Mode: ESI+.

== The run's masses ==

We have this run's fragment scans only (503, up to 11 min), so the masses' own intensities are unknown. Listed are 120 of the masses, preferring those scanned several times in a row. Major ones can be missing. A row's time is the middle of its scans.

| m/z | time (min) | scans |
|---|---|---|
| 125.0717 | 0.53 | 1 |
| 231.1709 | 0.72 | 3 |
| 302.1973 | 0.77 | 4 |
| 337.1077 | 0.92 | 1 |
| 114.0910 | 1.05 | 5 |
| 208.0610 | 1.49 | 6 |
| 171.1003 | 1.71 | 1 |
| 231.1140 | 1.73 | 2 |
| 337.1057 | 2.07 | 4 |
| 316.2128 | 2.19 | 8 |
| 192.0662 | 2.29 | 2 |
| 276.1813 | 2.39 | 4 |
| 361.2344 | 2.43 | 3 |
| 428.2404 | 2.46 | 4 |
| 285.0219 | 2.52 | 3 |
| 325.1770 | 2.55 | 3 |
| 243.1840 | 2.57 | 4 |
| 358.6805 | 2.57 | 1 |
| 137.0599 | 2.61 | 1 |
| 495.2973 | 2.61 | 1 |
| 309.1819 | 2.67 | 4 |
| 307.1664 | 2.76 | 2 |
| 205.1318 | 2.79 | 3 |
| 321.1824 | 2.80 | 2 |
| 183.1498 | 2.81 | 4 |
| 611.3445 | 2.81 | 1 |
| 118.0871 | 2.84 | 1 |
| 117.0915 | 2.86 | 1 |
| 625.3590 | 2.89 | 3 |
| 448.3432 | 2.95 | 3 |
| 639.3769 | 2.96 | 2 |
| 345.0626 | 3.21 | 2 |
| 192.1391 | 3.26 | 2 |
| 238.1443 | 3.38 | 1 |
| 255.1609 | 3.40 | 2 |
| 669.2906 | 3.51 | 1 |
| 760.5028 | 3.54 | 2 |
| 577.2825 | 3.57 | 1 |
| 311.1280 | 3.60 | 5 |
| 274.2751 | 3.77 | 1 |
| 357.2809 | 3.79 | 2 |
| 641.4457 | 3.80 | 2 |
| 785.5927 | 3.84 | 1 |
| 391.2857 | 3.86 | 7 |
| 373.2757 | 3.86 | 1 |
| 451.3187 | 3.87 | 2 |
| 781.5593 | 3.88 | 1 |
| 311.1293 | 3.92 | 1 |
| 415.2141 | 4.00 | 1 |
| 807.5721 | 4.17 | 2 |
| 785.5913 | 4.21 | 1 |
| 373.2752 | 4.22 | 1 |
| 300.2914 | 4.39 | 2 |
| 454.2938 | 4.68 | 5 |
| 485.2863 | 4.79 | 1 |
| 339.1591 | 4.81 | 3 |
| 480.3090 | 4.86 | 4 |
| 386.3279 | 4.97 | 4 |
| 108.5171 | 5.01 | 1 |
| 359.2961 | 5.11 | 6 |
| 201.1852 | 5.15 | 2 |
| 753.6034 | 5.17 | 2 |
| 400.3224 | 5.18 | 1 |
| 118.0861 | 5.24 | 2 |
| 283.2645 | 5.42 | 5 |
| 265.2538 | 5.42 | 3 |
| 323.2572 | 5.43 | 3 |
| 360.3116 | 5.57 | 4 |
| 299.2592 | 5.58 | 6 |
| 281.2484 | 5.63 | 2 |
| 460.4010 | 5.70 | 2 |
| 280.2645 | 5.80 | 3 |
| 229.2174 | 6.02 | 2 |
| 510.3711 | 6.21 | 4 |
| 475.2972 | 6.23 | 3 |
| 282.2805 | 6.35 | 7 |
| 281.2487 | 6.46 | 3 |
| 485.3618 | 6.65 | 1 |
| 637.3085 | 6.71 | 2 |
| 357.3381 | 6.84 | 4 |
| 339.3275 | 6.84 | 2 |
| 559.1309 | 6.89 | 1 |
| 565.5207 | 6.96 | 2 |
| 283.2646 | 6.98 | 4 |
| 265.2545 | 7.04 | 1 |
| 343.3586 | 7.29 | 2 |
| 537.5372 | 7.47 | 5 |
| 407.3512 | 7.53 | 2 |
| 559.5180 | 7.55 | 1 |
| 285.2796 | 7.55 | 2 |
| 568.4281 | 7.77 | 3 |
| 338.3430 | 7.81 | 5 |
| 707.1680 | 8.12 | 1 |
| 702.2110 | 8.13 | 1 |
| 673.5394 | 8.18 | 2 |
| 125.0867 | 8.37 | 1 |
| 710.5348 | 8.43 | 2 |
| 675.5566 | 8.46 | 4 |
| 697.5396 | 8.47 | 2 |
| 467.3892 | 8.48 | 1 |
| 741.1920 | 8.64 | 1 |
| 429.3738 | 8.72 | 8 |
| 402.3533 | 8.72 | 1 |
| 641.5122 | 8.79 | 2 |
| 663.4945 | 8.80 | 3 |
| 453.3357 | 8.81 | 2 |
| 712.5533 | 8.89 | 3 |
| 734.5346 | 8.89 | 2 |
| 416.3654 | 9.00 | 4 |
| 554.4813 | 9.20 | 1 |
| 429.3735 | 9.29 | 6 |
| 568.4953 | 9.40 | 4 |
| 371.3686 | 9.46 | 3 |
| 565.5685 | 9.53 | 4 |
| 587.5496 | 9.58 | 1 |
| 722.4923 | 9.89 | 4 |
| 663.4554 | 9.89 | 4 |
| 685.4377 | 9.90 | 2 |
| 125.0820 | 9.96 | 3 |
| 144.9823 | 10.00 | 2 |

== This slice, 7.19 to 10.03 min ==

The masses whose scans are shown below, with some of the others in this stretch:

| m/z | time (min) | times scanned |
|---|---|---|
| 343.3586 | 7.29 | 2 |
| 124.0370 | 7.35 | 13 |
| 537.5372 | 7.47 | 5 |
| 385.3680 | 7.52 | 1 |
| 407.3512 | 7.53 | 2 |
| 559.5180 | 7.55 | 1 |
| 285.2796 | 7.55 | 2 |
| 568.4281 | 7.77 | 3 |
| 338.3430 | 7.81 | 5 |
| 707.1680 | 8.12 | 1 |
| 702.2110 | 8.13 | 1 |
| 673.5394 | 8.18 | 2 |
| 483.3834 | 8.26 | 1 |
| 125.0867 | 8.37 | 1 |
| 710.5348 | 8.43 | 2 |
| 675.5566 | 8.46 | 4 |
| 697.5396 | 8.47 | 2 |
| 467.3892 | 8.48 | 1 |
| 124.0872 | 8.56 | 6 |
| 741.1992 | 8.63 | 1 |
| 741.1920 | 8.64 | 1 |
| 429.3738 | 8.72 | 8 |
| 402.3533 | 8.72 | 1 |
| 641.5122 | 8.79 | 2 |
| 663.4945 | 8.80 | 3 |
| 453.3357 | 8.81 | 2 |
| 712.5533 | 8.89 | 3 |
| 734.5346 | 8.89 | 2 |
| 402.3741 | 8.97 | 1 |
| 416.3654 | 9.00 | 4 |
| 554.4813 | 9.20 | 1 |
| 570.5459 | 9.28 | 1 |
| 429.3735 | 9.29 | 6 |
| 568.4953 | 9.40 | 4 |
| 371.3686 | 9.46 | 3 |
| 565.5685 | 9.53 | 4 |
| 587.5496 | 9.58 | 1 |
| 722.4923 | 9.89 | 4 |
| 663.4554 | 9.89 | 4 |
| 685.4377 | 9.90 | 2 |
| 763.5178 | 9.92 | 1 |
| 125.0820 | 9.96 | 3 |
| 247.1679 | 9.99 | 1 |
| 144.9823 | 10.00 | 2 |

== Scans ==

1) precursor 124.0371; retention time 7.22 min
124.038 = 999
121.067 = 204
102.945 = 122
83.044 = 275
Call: Ion formula probably C4H7NNaO2+. A better scan would help confirm this.

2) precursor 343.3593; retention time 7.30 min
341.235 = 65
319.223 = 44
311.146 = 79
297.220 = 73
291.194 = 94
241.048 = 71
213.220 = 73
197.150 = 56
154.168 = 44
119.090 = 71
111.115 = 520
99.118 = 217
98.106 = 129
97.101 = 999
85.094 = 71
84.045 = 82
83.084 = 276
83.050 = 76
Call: Ion formula probably C22H47O2+. A better scan would help confirm this. Much of the strong signal is not assigned to this ion.

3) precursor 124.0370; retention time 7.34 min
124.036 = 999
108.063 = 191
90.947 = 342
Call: Ion formula probably C4H7NNaO2+. A better scan would help confirm this.

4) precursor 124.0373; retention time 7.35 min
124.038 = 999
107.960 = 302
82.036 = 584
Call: Ion formula probably C4H7NNaO2+. A better scan would help confirm this.

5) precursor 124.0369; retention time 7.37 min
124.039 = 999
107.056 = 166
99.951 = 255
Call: Ion formula probably C4H7NNaO2+. A better scan would help confirm this.

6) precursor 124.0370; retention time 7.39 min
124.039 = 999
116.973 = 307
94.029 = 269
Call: Ion formula probably C4H7NNaO2+. A better scan would help confirm this.

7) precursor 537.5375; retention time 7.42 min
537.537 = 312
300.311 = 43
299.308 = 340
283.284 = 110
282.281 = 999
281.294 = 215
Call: The ion is C34H69N2O2+. A better scan would help confirm this.

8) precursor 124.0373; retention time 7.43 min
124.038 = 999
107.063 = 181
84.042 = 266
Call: Ion formula probably C4H7NNaO2+.

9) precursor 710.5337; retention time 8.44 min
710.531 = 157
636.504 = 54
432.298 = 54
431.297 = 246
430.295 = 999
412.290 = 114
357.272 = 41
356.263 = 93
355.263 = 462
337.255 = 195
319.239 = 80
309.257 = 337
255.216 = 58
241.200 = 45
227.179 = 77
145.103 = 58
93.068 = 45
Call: Ion C44H72NO6+, likely [M+H]+ of C44H71NO6; structure open. A better scan would help confirm this.
Candidates for C44H71NO6 [M+H]+, with the chance of each: 13% CCCCCC=CCC=CCCCCCCCC(=O)OC1CCC2(C)C(CCC3C2CC(=O)C2(C)C(C(C)CCC(=O)NCC(=O)O)CCC32)C1 (in silico); 87% not listed
Peak formulas, by exact mass: 227.179: C17H23+; 309.257: C23H33+; 337.255: C24H33O+; 355.263: C24H35O2+; 430.295: C26H40NO4+; 710.531: C44H72NO6+ (precursor)

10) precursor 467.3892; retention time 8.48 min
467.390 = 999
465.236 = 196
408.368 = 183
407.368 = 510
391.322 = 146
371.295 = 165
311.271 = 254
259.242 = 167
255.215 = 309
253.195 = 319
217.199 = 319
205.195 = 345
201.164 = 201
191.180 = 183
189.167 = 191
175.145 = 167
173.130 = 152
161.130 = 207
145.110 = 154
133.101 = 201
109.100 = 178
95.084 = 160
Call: Ion formula probably C32H51O2+.

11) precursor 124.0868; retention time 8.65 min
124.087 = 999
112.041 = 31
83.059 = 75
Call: The ion is C6H10N3+. A better scan would help confirm this.

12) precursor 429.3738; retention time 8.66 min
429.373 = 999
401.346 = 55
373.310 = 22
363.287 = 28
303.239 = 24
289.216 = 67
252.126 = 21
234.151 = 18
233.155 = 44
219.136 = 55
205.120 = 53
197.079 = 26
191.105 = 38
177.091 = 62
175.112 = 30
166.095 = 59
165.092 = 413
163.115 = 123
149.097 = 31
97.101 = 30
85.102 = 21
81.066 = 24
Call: The ion is C29H49O2+.

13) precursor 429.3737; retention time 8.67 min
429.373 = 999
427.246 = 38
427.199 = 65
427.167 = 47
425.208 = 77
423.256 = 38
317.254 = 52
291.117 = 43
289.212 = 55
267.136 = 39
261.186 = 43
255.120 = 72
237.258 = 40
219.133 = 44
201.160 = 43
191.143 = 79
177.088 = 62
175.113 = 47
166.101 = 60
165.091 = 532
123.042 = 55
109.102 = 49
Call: Ion formula probably C29H49O2+.
Peak formulas, by exact mass: 165.091: C10H13O2+; 191.143: C13H19O+; 237.258: C17H33+ (C12H16O2 lost); 261.186: C17H25O2+ (C12H24 lost); 429.373: C29H49O2+ (precursor)

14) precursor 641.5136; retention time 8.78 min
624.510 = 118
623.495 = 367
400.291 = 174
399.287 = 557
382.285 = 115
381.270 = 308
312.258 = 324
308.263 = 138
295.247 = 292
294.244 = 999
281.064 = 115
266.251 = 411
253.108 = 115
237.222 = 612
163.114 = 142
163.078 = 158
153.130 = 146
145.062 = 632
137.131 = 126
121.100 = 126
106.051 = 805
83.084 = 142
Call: The ion is C36H69N2O7+. A better scan would help confirm this.

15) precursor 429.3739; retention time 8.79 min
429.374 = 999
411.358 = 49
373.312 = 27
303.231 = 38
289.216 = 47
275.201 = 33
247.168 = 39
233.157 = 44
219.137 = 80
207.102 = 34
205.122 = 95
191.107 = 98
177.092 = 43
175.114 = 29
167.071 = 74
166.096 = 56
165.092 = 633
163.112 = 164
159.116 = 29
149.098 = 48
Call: The ion is C29H49O2+. A better scan would help confirm this.

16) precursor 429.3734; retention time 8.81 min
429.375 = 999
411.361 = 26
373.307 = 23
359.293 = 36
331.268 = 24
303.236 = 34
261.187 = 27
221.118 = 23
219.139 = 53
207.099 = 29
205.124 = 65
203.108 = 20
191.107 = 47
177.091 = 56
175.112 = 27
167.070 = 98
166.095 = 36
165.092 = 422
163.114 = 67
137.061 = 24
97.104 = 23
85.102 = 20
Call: Ion formula probably C29H49O2+.
Peak formulas, by exact mass: 85.102: C6H13+; 165.092: C10H13O2+; 175.112: C12H15O+; 177.091: C11H13O2+; 191.107: C12H15O2+; 203.108: C13H15O2+; 219.139: C14H19O2+; 359.293: C24H39O2+ (C5H10 lost); 411.361: C29H47O+ (H2O lost); 429.375: C29H49O2+ (precursor)

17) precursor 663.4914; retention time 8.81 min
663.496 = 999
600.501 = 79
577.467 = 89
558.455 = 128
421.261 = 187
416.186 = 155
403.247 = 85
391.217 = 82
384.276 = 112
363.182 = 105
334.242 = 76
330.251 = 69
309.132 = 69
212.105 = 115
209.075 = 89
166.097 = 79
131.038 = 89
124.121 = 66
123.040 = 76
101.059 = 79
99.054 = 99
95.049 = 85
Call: Ion C36H68N2NaO7+, likely [M+Na]+ of C36H68N2O7; structure open. Another ion of the same compound would help confirm this.
Peak formulas, by exact mass: 95.049: C6H7O+; 99.054: C2H8N2NaO+; 101.059: C5H9O2+; 334.242: C23H30N2+•; 384.276: C21H38NO5+; 391.217: C19H32N2NaO5+; 403.247: C22H36NaO5+; 558.455: C35H60NO4+; 663.496: C36H68N2NaO7+ (precursor)

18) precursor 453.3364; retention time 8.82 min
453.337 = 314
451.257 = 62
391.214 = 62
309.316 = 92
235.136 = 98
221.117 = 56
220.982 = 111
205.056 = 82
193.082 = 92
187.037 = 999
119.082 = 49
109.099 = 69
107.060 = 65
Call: Ion formula probably C30H45O3+.
Peak formulas, by exact mass: 187.037: C11H7O3+; 221.117: C13H17O3+; 453.337: C30H45O3+ (precursor)

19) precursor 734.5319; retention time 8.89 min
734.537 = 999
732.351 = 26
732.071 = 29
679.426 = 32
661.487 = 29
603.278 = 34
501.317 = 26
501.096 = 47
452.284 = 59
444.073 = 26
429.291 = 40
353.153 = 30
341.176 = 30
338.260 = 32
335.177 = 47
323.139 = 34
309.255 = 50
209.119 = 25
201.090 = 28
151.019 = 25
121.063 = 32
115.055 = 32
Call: Ion formula probably C44H73NNaO6+. Another ion of the same compound would help confirm this.

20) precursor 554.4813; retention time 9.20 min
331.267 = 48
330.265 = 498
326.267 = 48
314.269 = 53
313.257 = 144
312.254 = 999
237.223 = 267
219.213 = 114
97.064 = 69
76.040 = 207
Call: Ion C33H64NO5+, likely [M+H]+ of C33H63NO5; structure open.
Candidates for C33H63NO5 [M+H]+, with the chance of each: 17% Topostin B-553, CCCCCCCCCCCCCC(CC(=O)NCC(=O)O)OC(=O)CCCCCCCCCCCC(C)C; 14% CC(C)CCCCCCCCCCCC(=O)OC(CCCCCCCCCCC(C)C)CC(=O)NCC(=O)O; 69% not listed
Peak formulas, by exact mass: 76.040: C2H6NO2+; 97.064: C6H9O+; 237.223: C16H29O+; 312.254: C18H34NO3+; 314.269: C18H36NO3+; 326.267: C19H36NO3+; 330.265: C18H36NO4+

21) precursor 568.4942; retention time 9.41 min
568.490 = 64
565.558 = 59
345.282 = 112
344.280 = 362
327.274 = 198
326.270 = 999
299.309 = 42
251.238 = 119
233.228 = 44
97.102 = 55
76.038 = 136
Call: Tentatively CC(C)CCCCCCCCCCCC(=O)OC(CCCCCCCCCCCC(C)C)CC(=O)NCC(=O)O or a related isomer (C34H65NO5, [M+H]+).
Peak formulas, by exact mass: 76.038: C2H6NO2+; 97.102: C7H13+; 233.228: C17H29+; 251.238: C17H31O+; 326.270: C19H36NO3+; 344.280: C19H38NO4+; 568.490: C34H66NO5+ (precursor)

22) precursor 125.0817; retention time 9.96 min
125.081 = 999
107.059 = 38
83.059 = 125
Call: Ion C5H9N4+, likely [M+H]+ of C5H8N4; structure open. A better scan would help confirm this.
Peak formulas, by exact mass: 83.059: C4H7N2+ (CH2N2 lost); 125.081: C5H9N4+ (precursor)

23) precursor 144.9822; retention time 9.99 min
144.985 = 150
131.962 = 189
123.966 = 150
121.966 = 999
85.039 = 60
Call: Reads as inorganic or metal-containing ion.

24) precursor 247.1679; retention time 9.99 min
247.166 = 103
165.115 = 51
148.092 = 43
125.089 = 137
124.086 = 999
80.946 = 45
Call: Ion formula probably C12H19N6+. A better scan would help confirm this.
Peak formulas, by exact mass: 124.086: C6H10N3+ (C6H9N3 lost); 247.166: C12H19N6+ (precursor)

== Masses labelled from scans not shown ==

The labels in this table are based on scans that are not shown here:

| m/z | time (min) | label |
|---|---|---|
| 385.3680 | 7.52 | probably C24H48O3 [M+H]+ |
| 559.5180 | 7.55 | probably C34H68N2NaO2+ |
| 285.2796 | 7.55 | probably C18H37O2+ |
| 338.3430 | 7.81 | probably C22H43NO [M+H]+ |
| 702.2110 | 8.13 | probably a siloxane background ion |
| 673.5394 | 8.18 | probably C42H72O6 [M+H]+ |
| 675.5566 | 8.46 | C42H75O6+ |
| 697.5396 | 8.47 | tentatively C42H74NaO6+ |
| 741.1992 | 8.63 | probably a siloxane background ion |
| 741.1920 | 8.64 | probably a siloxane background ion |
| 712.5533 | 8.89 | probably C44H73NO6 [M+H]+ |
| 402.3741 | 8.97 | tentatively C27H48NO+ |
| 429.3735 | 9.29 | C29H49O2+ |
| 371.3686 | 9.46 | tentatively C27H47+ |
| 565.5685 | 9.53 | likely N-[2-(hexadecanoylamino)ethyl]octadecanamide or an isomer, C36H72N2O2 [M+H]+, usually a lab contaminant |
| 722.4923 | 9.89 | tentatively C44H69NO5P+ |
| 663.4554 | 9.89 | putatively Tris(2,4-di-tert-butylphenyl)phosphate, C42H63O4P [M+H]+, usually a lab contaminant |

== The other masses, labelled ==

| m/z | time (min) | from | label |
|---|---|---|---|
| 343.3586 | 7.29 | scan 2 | tentatively C22H47O2+ (the spectrum may be mixed) |
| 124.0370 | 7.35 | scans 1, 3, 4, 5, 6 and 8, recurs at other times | tentatively C4H7NNaO2+ (perhaps background, or a peak's tail) |
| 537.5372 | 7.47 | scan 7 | probably C34H69N2O2+ |
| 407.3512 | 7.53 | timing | probably [M+Na]+ of the molecule that gives 385.3680 (C24H48O3) |
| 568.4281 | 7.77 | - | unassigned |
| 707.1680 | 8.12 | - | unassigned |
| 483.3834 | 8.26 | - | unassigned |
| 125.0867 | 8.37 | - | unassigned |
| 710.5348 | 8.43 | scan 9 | probably C44H71NO6 [M+H]+ |
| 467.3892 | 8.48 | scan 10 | tentatively C32H51O2+ |
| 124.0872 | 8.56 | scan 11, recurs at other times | probably C6H10N3+ (perhaps background, or a peak's tail) |
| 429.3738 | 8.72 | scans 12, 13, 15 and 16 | probably C29H49O2+ |
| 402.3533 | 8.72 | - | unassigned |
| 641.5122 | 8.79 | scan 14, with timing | probably [M+H]+ of the molecule that gives 663.4945 (C36H68N2O7) |
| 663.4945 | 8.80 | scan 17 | probably C36H68N2O7 [M+Na]+ |
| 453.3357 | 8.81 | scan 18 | tentatively C30H45O3+ |
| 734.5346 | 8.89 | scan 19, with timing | probably [M+Na]+ of the molecule that gives 712.5533 (C44H73NO6) |
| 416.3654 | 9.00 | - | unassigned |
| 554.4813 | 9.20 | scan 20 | probably C33H63NO5 [M+H]+ |
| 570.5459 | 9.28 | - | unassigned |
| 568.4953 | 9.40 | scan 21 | tentatively CC(C)CCCCCCCCCCCC(=O)OC(CCCCCCCCCCCC(C)C)CC(=O)NCC(=O)O or an isomer, C34H65NO5 [M+H]+ |
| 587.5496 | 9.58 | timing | probably [M+Na]+ of the molecule that gives 565.5685 (likely N-[2-(hexadecanoylamino)ethyl]octadecanamide or an isomer), usually a lab contaminant |
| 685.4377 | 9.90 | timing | probably [M+Na]+ of the molecule that gives 663.4554 (putatively Tris(2,4-di-tert-butylphenyl)phosphate), usually a lab contaminant |
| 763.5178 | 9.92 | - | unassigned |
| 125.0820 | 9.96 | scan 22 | probably C5H8N4 [M+H]+ |
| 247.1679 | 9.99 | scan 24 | tentatively C12H19N6+ |
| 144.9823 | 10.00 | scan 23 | probably an inorganic or metal-containing ion |

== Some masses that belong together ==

- At 7.52 min, 2 masses probably come from one molecule, C24H48O3: 385.3680 [M+H]+ and 407.3512 [M+Na]+.
- At 8.80 min, 2 masses probably come from one molecule, C36H68N2O7: 663.4945 [M+Na]+ and 641.5122 [M+H]+.
- At 8.89 min, 2 masses probably come from one molecule, C44H73NO6: 712.5533 [M+H]+ and 734.5346 [M+Na]+.
- At 9.53 min, 2 masses probably come from one molecule, likely N-[2-(hexadecanoylamino)ethyl]octadecanamide or an isomer (C36H72N2O2), usually a lab contaminant: 565.5685 [M+H]+ and 587.5496 [M+Na]+.
- At 9.89 min, 2 masses probably come from one molecule, putatively Tris(2,4-di-tert-butylphenyl)phosphate (C42H63O4P), usually a lab contaminant: 663.4554 [M+H]+ and 685.4377 [M+Na]+.